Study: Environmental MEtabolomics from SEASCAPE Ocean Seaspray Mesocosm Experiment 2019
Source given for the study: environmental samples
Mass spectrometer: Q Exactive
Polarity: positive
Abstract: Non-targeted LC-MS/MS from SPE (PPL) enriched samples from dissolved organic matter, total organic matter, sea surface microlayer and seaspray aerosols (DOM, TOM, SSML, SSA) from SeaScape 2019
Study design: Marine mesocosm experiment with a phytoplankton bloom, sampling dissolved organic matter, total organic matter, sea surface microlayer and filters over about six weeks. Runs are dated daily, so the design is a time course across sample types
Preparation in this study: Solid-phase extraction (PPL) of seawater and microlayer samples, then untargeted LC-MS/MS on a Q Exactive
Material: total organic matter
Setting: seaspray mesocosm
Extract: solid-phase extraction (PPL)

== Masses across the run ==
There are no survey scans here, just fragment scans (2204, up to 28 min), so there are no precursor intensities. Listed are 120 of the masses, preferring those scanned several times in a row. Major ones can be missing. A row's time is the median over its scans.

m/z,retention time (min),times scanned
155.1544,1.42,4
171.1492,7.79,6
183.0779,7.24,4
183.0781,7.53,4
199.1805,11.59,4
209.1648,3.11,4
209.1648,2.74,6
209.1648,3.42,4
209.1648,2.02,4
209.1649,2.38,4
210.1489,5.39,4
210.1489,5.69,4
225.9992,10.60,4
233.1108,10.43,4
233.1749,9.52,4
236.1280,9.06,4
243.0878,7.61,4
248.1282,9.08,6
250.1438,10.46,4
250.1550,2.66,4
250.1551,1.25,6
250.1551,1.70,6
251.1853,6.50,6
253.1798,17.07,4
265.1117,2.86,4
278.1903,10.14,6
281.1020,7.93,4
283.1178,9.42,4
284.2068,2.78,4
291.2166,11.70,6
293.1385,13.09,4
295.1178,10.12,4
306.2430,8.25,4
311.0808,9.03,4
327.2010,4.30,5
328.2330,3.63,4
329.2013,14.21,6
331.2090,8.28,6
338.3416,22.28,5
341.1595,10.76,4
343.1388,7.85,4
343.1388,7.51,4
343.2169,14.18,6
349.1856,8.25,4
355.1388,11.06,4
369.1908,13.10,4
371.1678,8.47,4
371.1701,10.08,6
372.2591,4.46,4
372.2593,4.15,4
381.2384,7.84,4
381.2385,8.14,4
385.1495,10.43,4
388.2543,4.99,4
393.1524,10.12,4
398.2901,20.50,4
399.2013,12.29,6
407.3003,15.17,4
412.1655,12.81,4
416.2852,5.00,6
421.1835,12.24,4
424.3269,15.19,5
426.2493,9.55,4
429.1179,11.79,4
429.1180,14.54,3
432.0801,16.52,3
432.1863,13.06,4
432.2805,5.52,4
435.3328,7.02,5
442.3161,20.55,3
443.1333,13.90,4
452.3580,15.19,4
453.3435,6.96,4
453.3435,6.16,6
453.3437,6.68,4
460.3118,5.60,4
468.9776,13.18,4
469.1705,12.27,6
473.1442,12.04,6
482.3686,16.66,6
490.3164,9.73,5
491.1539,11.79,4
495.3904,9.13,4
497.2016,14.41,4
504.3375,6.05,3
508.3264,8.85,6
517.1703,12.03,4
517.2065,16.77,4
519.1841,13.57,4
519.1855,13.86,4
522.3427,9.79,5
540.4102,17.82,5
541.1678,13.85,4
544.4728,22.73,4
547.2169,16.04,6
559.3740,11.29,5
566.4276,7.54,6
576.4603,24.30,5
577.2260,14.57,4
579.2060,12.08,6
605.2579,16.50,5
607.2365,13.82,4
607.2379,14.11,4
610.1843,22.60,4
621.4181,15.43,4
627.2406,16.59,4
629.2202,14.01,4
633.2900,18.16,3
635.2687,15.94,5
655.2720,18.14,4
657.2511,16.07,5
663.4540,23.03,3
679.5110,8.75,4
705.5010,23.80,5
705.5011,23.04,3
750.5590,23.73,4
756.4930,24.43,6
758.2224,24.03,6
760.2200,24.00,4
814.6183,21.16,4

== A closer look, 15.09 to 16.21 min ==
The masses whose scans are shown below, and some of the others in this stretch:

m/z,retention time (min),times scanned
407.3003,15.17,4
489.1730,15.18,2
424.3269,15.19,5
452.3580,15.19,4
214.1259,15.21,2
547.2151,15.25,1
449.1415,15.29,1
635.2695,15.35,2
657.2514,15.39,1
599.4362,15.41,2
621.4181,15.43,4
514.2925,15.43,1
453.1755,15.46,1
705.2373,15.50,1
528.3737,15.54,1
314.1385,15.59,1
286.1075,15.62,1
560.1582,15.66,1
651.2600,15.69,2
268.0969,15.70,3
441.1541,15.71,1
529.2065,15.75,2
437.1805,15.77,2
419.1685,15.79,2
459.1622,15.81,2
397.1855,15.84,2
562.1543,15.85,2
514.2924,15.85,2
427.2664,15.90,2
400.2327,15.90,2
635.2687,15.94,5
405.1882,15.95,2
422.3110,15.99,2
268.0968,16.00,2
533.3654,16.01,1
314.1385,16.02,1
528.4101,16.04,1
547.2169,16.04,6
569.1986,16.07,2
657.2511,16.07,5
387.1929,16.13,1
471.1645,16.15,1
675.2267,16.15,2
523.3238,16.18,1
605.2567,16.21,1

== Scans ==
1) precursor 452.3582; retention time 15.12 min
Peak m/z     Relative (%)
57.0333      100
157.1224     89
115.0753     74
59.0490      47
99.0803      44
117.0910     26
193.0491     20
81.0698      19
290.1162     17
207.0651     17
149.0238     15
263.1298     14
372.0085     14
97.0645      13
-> C23H50NO7+; most likely C23H46O7 as [M+NH4]+. No structure assigned. Likely class: Organooxygen compounds.
Peak formulas, by exact mass:
- 57.0333 C3H5O+
- 59.0490 C3H7O+
- 81.0698 C6H9+
- 97.0645 C6H9O+
- 99.0803 C6H11O+
- 115.0753 C6H11O2+
- 117.0910 C6H13O2+
- 157.1224 C9H17O2+

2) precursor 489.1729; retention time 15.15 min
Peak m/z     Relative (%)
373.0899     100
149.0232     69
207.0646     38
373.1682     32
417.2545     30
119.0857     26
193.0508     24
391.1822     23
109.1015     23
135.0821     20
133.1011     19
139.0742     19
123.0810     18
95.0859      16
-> Tentative composition C23H30NaO10+. A better scan would help confirm this.
Peak formulas, by exact mass:
- 95.0859 C7H11+
- 109.1015 C8H13+
- 119.0857 C9H11+
- 123.0810 C8H11O+
- 133.1011 C10H13+
- 149.0232 C8H5O3+
- 207.0646 C11H11O4+
- 373.0899 C17H18NaO8+

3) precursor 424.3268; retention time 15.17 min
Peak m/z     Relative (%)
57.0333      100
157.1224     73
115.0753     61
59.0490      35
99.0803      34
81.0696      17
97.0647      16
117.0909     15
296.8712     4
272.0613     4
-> Tentatively C=CCOCC(C)OCC(C)OCC(C)OCC(C)OCC(C)OCC(C)O (C21H42O7, [M+NH4]+). Likely class: Organooxygen compounds.
Peak formulas, by exact mass:
- 57.0333 C3H5O+
- 59.0490 C3H7O+
- 81.0696 C6H9+
- 97.0647 C6H9O+
- 99.0803 C6H11O+
- 115.0753 C6H11O2+
- 117.0909 C6H13O2+
- 157.1224 C9H17O2+
Candidates for C21H42O7 [M+NH4]+, with the chance of each:
- C=CCOCC(C)OCC(C)OCC(C)OCC(C)OCC(C)OCC(C)O: 62%
- C=CCOC(C)COC(C)COC(C)COC(C)COC(C)COC(C)CO (in silico): 3%
- not listed: 35%

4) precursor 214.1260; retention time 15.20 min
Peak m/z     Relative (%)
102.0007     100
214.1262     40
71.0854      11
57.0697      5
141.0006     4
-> Ion formula C11H20NOS+; adduct and structure open.
Peak formulas, by exact mass:
- 57.0697 C4H9+
- 71.0854 C5H11+
- 102.0007 C3H4NOS+
- 214.1262 precursor

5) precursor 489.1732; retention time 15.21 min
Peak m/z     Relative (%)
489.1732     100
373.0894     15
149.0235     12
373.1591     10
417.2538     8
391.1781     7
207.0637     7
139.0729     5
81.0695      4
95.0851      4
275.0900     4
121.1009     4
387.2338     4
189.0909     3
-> C23H30NaO10+; most likely C23H30O10 as [M+Na]+. No structure assigned.
Peak formulas, by exact mass:
- 81.0695 C6H9+
- 95.0851 C7H11+
- 121.1009 C9H13+
- 139.0729 C6H12NaO2+
- 149.0235 C8H5O3+
- 189.0909 C12H13O2+
- 373.0894 C17H18NaO8+
- 489.1732 precursor

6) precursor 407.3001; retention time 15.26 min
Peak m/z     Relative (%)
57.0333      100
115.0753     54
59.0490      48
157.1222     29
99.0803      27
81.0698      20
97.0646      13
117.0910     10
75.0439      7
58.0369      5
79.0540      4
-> Appears at about the same time as scan 3, and together they fit one molecule, C21H42O7, as [M+NH4]+ there and [M+H]+ here. Tentatively C=CCOCC(C)OCC(C)OCC(C)OCC(C)OCC(C)OCC(C)O (C21H42O7, [M+H]+). Likely class: Organooxygen compounds.
Peak formulas, by exact mass:
- 57.0333 C3H5O+
- 59.0490 C3H7O+
- 75.0439 C3H7O2+
- 79.0540 C6H7+
- 81.0698 C6H9+
- 97.0646 C6H9O+
- 99.0803 C6H11O+
- 115.0753 C6H11O2+
- 117.0910 C6H13O2+
- 157.1222 C9H17O2+
Candidates for C21H42O7 [M+H]+, with the chance of each:
- C=CCOCC(C)OCC(C)OCC(C)OCC(C)OCC(C)OCC(C)O: 55%
- not listed: 45%

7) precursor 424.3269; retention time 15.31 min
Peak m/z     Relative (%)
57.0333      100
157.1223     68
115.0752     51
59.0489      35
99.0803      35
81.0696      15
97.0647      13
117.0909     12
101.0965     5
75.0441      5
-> Tentatively C=CCOCC(C)OCC(C)OCC(C)OCC(C)OCC(C)OCC(C)O (C21H42O7, [M+NH4]+).
Peak formulas, by exact mass:
- 57.0333 C3H5O+
- 59.0489 C3H7O+
- 75.0441 C3H7O2+
- 81.0696 C6H9+
- 97.0647 C6H9O+
- 99.0803 C6H11O+
- 101.0965 C6H13O+
- 115.0752 C6H11O2+
- 117.0909 C6H13O2+
- 157.1223 C9H17O2+
Candidates for C21H42O7 [M+NH4]+, with the chance of each:
- C=CCOCC(C)OCC(C)OCC(C)OCC(C)OCC(C)OCC(C)O: 62%
- C=CCOC(C)COC(C)COC(C)COC(C)COC(C)COC(C)CO (in silico): 3%
- not listed: 35%

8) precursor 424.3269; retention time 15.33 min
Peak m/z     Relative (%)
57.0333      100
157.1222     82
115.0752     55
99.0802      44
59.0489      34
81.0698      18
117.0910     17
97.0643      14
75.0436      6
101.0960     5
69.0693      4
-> Tentatively C=CCOCC(C)OCC(C)OCC(C)OCC(C)OCC(C)OCC(C)O (C21H42O7, [M+NH4]+). Likely class: Organooxygen compounds.
Peak formulas, by exact mass:
- 57.0333 C3H5O+
- 59.0489 C3H7O+
- 69.0693 C5H9+
- 75.0436 C3H7O2+
- 81.0698 C6H9+
- 97.0643 C6H9O+
- 99.0802 C6H11O+
- 101.0960 C6H13O+
- 115.0752 C6H11O2+
- 117.0910 C6H13O2+
- 157.1222 C9H17O2+
Candidates for C21H42O7 [M+NH4]+, with the chance of each:
- C=CCOCC(C)OCC(C)OCC(C)OCC(C)OCC(C)OCC(C)O: 62%
- C=CCOC(C)COC(C)COC(C)COC(C)COC(C)COC(C)CO (in silico): 3%
- not listed: 35%

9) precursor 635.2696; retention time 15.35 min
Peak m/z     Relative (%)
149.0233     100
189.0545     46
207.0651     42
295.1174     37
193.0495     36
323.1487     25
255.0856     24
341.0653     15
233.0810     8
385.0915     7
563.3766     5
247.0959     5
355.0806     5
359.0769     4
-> C32H43O13+; most likely C32H42O13 as [M+H]+. No structure assigned. Another ion of the same compound would help confirm this.
Peak formulas, by exact mass:
- 149.0233 C8H5O3+
- 189.0545 C11H9O3+
- 193.0495 C10H9O4+
- 207.0651 C11H11O4+
- 233.0810 C13H13O4+
- 247.0959 C14H15O4+
- 255.0856 C12H15O6+
- 295.1174 C15H19O6+
- 323.1487 C17H23O6+
- 341.0653 C18H13O7+
- 355.0806 C19H15O7+
- 359.0769 C18H15O8+
- 385.0915 C20H17O8+

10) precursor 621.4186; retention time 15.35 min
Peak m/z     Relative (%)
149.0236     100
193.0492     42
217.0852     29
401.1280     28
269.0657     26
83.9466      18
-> Tentatively PPG (10), CC(O)COC(C)COC(C)COC(C)COC(C)COC(C)COC(C)COC(C)COC(C)COC(C)CO or a related isomer (C30H62O11, [M+Na]+). Another ion of the same compound would help confirm this.
Peak formulas, by exact mass:
- 149.0236 C8H5O3+
- 193.0492 C10H9O4+
- 217.0852 C13H13O3+

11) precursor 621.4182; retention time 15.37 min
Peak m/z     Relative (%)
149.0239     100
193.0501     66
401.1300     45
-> Tentatively PPG (10), CC(O)COC(C)COC(C)COC(C)COC(C)COC(C)COC(C)COC(C)COC(C)COC(C)CO or a related isomer (C30H62O11, [M+Na]+). Likely class: Organooxygen compounds. Another ion of the same compound would help confirm this.
Peak formulas, by exact mass:
- 149.0239 C8H5O3+
- 193.0501 C10H9O4+

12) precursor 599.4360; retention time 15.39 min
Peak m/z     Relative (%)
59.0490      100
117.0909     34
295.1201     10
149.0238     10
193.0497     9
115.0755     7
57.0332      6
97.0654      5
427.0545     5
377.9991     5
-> Appears at about the same time as scan 10, and together they fit one molecule, C30H62O11, as [M+Na]+ there and [M+H]+ here. [M+H]+ of C30H62O11, probably PPG (10), CC(O)COC(C)COC(C)COC(C)COC(C)COC(C)COC(C)COC(C)COC(C)COC(C)CO. Likely class: Organooxygen compounds.
Peak formulas, by exact mass:
- 57.0332 C3H5O+
- 59.0490 C3H7O+
- 97.0654 C6H9O+
- 115.0755 C6H11O2+
- 117.0909 C6H13O2+
- 149.0238 C8H5O3+
- 193.0497 C10H9O4+
Candidates for C30H62O11 [M+H]+, with the chance of each:
- PPG (10), CC(O)COC(C)COC(C)COC(C)COC(C)COC(C)COC(C)COC(C)COC(C)COC(C)CO: 70%
- CC(O)COC(C)COC(C)COC(C)COC(C)COCC(C)OCC(C)OCC(C)OCC(C)OCC(C)O: 5%
- not listed: 25%

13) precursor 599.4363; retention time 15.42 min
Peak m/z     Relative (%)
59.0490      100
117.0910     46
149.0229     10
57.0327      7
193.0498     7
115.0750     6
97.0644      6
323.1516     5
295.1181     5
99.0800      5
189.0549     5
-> Elutes with scan 10, and the two masses fit one molecule, C30H62O11, as [M+Na]+ there and [M+H]+ here. [M+H]+ of C30H62O11. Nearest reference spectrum PPG (10), CC(O)COC(C)COC(C)COC(C)COC(C)COC(C)COC(C)COC(C)COC(C)COC(C)CO; the fit is partial, so an isomer is as likely.
Peak formulas, by exact mass:
- 57.0327 C3H5O+
- 59.0490 C3H7O+
- 99.0800 C6H11O+
- 115.0750 C6H11O2+
- 117.0910 C6H13O2+

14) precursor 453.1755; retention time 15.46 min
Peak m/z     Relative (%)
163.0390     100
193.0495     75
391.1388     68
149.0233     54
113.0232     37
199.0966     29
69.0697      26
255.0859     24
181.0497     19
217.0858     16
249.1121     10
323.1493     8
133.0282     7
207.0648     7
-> C22H29O10+; most likely C22H28O10 as [M+H]+. No structure assigned.
Peak formulas, by exact mass:
- 69.0697 C5H9+
- 113.0232 C5H5O3+
- 133.0282 C8H5O2+
- 149.0233 C8H5O3+
- 163.0390 C9H7O3+
- 181.0497 C9H9O4+
- 193.0495 C10H9O4+
- 199.0966 C10H15O4+
- 207.0648 C11H11O4+
- 217.0858 C13H13O3+
- 249.1121 C14H17O4+
- 255.0859 C12H15O6+
- 323.1493 C17H23O6+
- 391.1388 C20H23O8+ (C2H6O2 lost)

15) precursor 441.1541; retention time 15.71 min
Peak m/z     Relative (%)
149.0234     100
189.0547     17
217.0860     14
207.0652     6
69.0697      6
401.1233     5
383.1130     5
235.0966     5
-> Ion formula C24H25O8+; adduct and structure open. Likely class: Benzene and substituted derivatives.
Peak formulas, by exact mass:
- 69.0697 C5H9+
- 149.0234 C8H5O3+
- 189.0547 C11H9O3+
- 207.0652 C11H11O4+
- 217.0860 C13H13O3+
- 235.0966 C13H15O4+
- 383.1130 C21H19O7+ (C3H6O lost)
- 401.1233 C21H21O8+ (C3H4 lost)

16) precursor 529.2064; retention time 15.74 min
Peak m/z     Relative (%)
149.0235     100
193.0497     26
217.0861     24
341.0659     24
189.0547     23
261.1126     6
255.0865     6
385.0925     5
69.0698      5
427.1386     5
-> Tentative composition C28H33O10+.
Peak formulas, by exact mass:
- 69.0698 C5H9+
- 149.0235 C8H5O3+
- 189.0547 C11H9O3+
- 193.0497 C10H9O4+
- 217.0861 C13H13O3+
- 255.0865 C12H15O6+
- 261.1126 C15H17O4+
- 341.0659 C18H13O7+
- 385.0925 C20H17O8+
- 427.1386 C23H23O8+

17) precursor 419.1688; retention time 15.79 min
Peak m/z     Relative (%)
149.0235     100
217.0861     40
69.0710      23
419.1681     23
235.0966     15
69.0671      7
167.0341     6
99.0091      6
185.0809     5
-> Tentative composition C20H28NaO8+. Another ion of the same compound would help confirm this.
Peak formulas, by exact mass:
- 149.0235 C8H5O3+
- 167.0341 C8H7O4+
- 185.0809 C9H13O4+
- 217.0861 C13H13O3+
- 235.0966 C13H15O4+
- 419.1681 precursor

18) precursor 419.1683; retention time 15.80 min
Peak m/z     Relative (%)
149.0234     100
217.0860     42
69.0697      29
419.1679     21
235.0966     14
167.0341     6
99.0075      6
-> Ion formula C20H28NaO8+; adduct and structure open. Another ion of the same compound would help confirm this.
Peak formulas, by exact mass:
- 69.0697 C5H9+
- 99.0075 C4H3O3+
- 149.0234 C8H5O3+
- 167.0341 C8H7O4+
- 217.0860 C13H13O3+
- 235.0966 C13H15O4+
- 419.1679 precursor

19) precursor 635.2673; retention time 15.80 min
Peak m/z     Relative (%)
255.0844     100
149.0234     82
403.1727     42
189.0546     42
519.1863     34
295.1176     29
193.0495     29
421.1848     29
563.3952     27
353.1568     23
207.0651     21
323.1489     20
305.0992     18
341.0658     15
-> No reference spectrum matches. Candidate ion formulas, none certain: C30H44NaO13+, score 0.24.

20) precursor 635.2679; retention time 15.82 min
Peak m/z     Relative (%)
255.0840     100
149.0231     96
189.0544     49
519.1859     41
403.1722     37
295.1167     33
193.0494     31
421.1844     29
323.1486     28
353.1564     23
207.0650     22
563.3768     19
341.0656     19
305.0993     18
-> Tentative composition C32H43O13+. Another ion of the same compound would help confirm this.
Peak formulas, by exact mass:
- 149.0231 C8H5O3+
- 189.0544 C11H9O3+
- 193.0494 C10H9O4+
- 207.0650 C11H11O4+
- 295.1167 C15H19O6+
- 323.1486 C17H23O6+
- 341.0656 C18H13O7+
- 421.1844 C22H29O8+
- 519.1859 C26H31O11+

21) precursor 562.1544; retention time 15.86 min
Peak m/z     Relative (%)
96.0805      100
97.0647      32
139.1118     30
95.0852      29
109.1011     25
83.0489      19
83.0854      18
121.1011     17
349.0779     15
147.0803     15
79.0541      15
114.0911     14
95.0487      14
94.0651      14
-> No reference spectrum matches. Candidate ion formulas, none certain: C30H28NO8S+, score 0.09. Small ions: 139.1118 C9H15O+, 121.1011 C9H13+, 114.0911 C6H12NO+, 109.1011 C8H13+, 97.0647 C6H9O+, 96.0805 C6H10N+, 95.0852 C7H11+, 95.0487 C6H7O+, 94.0651 C6H8N+, 83.0854 C6H11+, 83.0489 C5H7O+, 79.0541 C6H7+.

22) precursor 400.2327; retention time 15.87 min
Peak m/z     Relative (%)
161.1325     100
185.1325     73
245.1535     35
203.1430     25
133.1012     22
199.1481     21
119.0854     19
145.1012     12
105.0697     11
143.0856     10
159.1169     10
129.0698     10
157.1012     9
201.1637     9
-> C20H34NO7+; most likely C20H30O7 as [M+NH4]+. No structure assigned.
Peak formulas, by exact mass:
- 105.0697 C8H9+
- 119.0854 C9H11+
- 129.0698 C10H9+
- 133.1012 C10H13+
- 143.0856 C11H11+
- 145.1012 C11H13+
- 157.1012 C12H13+
- 159.1169 C12H15+
- 161.1325 C12H17+
- 185.1325 C14H17+
- 199.1481 C15H19+
- 201.1637 C15H21+
- 203.1430 C14H19O+

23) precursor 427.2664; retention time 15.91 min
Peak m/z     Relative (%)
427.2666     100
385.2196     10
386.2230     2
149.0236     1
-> Tentative composition C21H40NaO7+.
Peak formulas, by exact mass:
- 149.0236 C8H5O3+
- 385.2196 C18H34NaO7+ (C3H6 lost)
- 427.2666 precursor

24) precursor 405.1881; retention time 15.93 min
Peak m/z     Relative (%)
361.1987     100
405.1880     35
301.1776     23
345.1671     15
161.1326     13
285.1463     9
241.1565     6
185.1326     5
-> Elutes with scan 22, and the two masses fit one molecule, C20H30O7, as [M+NH4]+ there and [M+Na]+ here. The ion is then C20H30NaO7+.
Peak formulas, by exact mass:
- 161.1326 C12H17+
- 185.1326 C14H17+
- 241.1565 C15H22NaO+
- 285.1463 C16H22NaO3+
- 301.1776 C17H26NaO3+
- 345.1671 C18H26NaO5+ (C2H4O2 lost)
- 361.1987 C19H30NaO5+ (CO2 lost)
- 405.1880 precursor

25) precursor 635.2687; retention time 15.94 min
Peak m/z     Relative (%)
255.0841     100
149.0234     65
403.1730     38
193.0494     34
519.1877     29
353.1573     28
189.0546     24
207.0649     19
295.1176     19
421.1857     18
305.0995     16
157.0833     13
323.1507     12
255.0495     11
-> C32H43O13+; most likely C32H42O13 as [M+H]+. No structure assigned. Another ion of the same compound would help confirm this.
Peak formulas, by exact mass:
- 149.0234 C8H5O3+
- 189.0546 C11H9O3+
- 193.0494 C10H9O4+
- 207.0649 C11H11O4+
- 255.0495 C11H11O7+
- 295.1176 C15H19O6+
- 421.1857 C22H29O8+
- 519.1877 C26H31O11+

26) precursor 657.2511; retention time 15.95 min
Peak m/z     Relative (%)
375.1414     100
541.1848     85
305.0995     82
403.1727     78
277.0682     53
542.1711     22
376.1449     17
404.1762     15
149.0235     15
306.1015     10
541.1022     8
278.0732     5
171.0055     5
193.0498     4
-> C32H42NaO13+; most likely C32H42O13 as [M+Na]+. No structure assigned.
Peak formulas, by exact mass:
- 149.0235 C8H5O3+
- 193.0498 C10H9O4+
- 277.0682 C12H14NaO6+
- 305.0995 C14H18NaO6+
- 375.1414 C18H24NaO7+
- 403.1727 C20H28NaO7+

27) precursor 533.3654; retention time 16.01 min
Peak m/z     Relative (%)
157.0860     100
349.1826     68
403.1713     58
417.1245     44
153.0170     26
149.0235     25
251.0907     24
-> C26H54NaO9+; most likely C26H54O9 as [M+Na]+. No structure assigned. Another ion of the same compound would help confirm this.
Peak formulas, by exact mass:
- 149.0235 C8H5O3+
- 157.0860 C8H13O3+
- 349.1826 C14H30NaO8+

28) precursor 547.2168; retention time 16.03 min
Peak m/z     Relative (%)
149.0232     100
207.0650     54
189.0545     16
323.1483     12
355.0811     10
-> Tentative composition C28H35O11+.
Peak formulas, by exact mass:
- 149.0232 C8H5O3+
- 189.0545 C11H9O3+
- 207.0650 C11H11O4+
- 323.1483 C17H23O6+
- 355.0811 C19H15O7+

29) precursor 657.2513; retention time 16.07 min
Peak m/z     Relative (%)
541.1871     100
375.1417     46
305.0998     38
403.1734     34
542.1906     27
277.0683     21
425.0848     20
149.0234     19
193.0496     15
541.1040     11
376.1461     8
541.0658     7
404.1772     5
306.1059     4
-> C32H42NaO13+; most likely C32H42O13 as [M+Na]+. No structure assigned.
Peak formulas, by exact mass:
- 149.0234 C8H5O3+
- 193.0496 C10H9O4+
- 277.0683 C12H14NaO6+
- 305.0998 C14H18NaO6+
- 375.1417 C18H24NaO7+
- 403.1734 C20H28NaO7+
- 425.0848 C20H18NaO9+

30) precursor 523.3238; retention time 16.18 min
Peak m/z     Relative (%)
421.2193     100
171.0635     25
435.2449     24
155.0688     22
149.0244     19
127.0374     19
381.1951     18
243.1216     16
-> C27H48NaO8+; most likely C27H48O8 as [M+Na]+. No structure assigned. Another ion of the same compound would help confirm this.
Peak formulas, by exact mass:
- 127.0374 C4H8NaO3+
- 155.0688 C6H12NaO3+
- 171.0635 C6H12NaO4+
- 421.2193 C21H34NaO7+

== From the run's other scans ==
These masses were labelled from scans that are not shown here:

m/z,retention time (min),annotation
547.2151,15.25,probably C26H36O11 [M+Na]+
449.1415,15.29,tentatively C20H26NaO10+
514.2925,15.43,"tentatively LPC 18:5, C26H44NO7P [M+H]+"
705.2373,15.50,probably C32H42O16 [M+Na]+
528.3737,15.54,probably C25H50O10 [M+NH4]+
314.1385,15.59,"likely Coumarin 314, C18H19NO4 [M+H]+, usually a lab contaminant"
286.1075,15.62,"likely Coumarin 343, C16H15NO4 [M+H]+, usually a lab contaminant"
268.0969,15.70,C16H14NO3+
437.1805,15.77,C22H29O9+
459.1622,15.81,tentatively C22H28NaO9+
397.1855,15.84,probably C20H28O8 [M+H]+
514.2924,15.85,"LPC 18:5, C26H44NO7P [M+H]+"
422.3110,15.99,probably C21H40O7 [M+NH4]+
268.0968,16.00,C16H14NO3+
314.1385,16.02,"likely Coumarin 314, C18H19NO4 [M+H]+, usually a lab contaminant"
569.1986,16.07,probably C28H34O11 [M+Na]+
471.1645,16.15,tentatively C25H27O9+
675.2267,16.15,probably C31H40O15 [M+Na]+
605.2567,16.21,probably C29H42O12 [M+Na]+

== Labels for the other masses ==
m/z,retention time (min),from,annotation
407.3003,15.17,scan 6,"tentatively C=CCOCC(C)OCC(C)OCC(C)OCC(C)OCC(C)OCC(C)O, C21H42O7 [M+H]+, usually a lab contaminant"
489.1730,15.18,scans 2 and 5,probably C23H30O10 [M+Na]+
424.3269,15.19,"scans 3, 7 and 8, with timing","probably [M+NH4]+ of the molecule that gives 407.3003 (tentatively C=CCOCC(C)OCC(C)OCC(C)OCC(C)OCC(C)OCC(C)O), usually a lab contaminant"
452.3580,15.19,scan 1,probably C23H46O7 [M+NH4]+
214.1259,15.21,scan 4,C11H20NOS+
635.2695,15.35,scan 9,probably C32H42O13 [M+H]+
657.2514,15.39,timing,probably [M+Na]+ of the molecule that gives 635.2695 (C32H42O13)
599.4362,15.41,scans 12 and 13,"likely PPG (10), C30H62O11 [M+H]+, usually a lab contaminant"
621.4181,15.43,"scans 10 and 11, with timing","probably [M+Na]+ of the molecule that gives 599.4362 (likely PPG (10)), usually a lab contaminant"
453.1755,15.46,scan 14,probably C22H28O10 [M+H]+
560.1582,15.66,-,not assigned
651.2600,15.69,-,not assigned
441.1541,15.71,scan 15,C24H25O8+
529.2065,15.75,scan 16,tentatively C28H33O10+
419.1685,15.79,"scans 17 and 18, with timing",probably [M+Na]+ of the molecule that gives 397.1855 (C20H28O8)
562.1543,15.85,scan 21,not assigned
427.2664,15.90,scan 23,tentatively C21H40NaO7+
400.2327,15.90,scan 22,probably C20H30O7 [M+NH4]+
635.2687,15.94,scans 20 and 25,probably C32H42O13 [M+H]+
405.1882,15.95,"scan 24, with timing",probably [M+Na]+ of the molecule that gives 400.2327 (C20H30O7)
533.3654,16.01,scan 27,probably C26H54O9 [M+Na]+
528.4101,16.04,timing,probably [M+NH4]+ of the molecule that gives 533.3654 (C26H54O9)
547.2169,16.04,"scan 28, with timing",probably [M+H]+ of the molecule that gives 569.1986 (C28H34O11)
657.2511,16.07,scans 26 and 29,probably C32H42O13 [M+Na]+
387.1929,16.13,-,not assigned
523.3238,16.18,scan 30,probably C27H48O8 [M+Na]+

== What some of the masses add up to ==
- At 15.17 min, 2 masses probably come from one molecule, tentatively C=CCOCC(C)OCC(C)OCC(C)OCC(C)OCC(C)OCC(C)O (C21H42O7), usually a lab contaminant: 407.3003 [M+H]+ and 424.3269 [M+NH4]+.
- At 15.35 min, 2 masses probably come from one molecule, C32H42O13: 635.2695 [M+H]+ and 657.2514 [M+Na]+.
- At 15.41 min, 2 masses probably come from one molecule, likely PPG (10) (C30H62O11), usually a lab contaminant: 599.4362 [M+H]+ and 621.4181 [M+Na]+.
- At 15.84 min, 2 masses probably come from one molecule, C20H28O8: 397.1855 [M+H]+ and 419.1685 [M+Na]+.
- At 15.90 min, 2 masses probably come from one molecule, C20H30O7: 400.2327 [M+NH4]+ and 405.1882 [M+Na]+.
- At 16.01 min, 2 masses probably come from one molecule, C26H54O9: 533.3654 [M+Na]+ and 528.4101 [M+NH4]+.
- At 16.07 min, 2 masses probably come from one molecule, C28H34O11: 569.1986 [M+Na]+ and 547.2169 [M+H]+.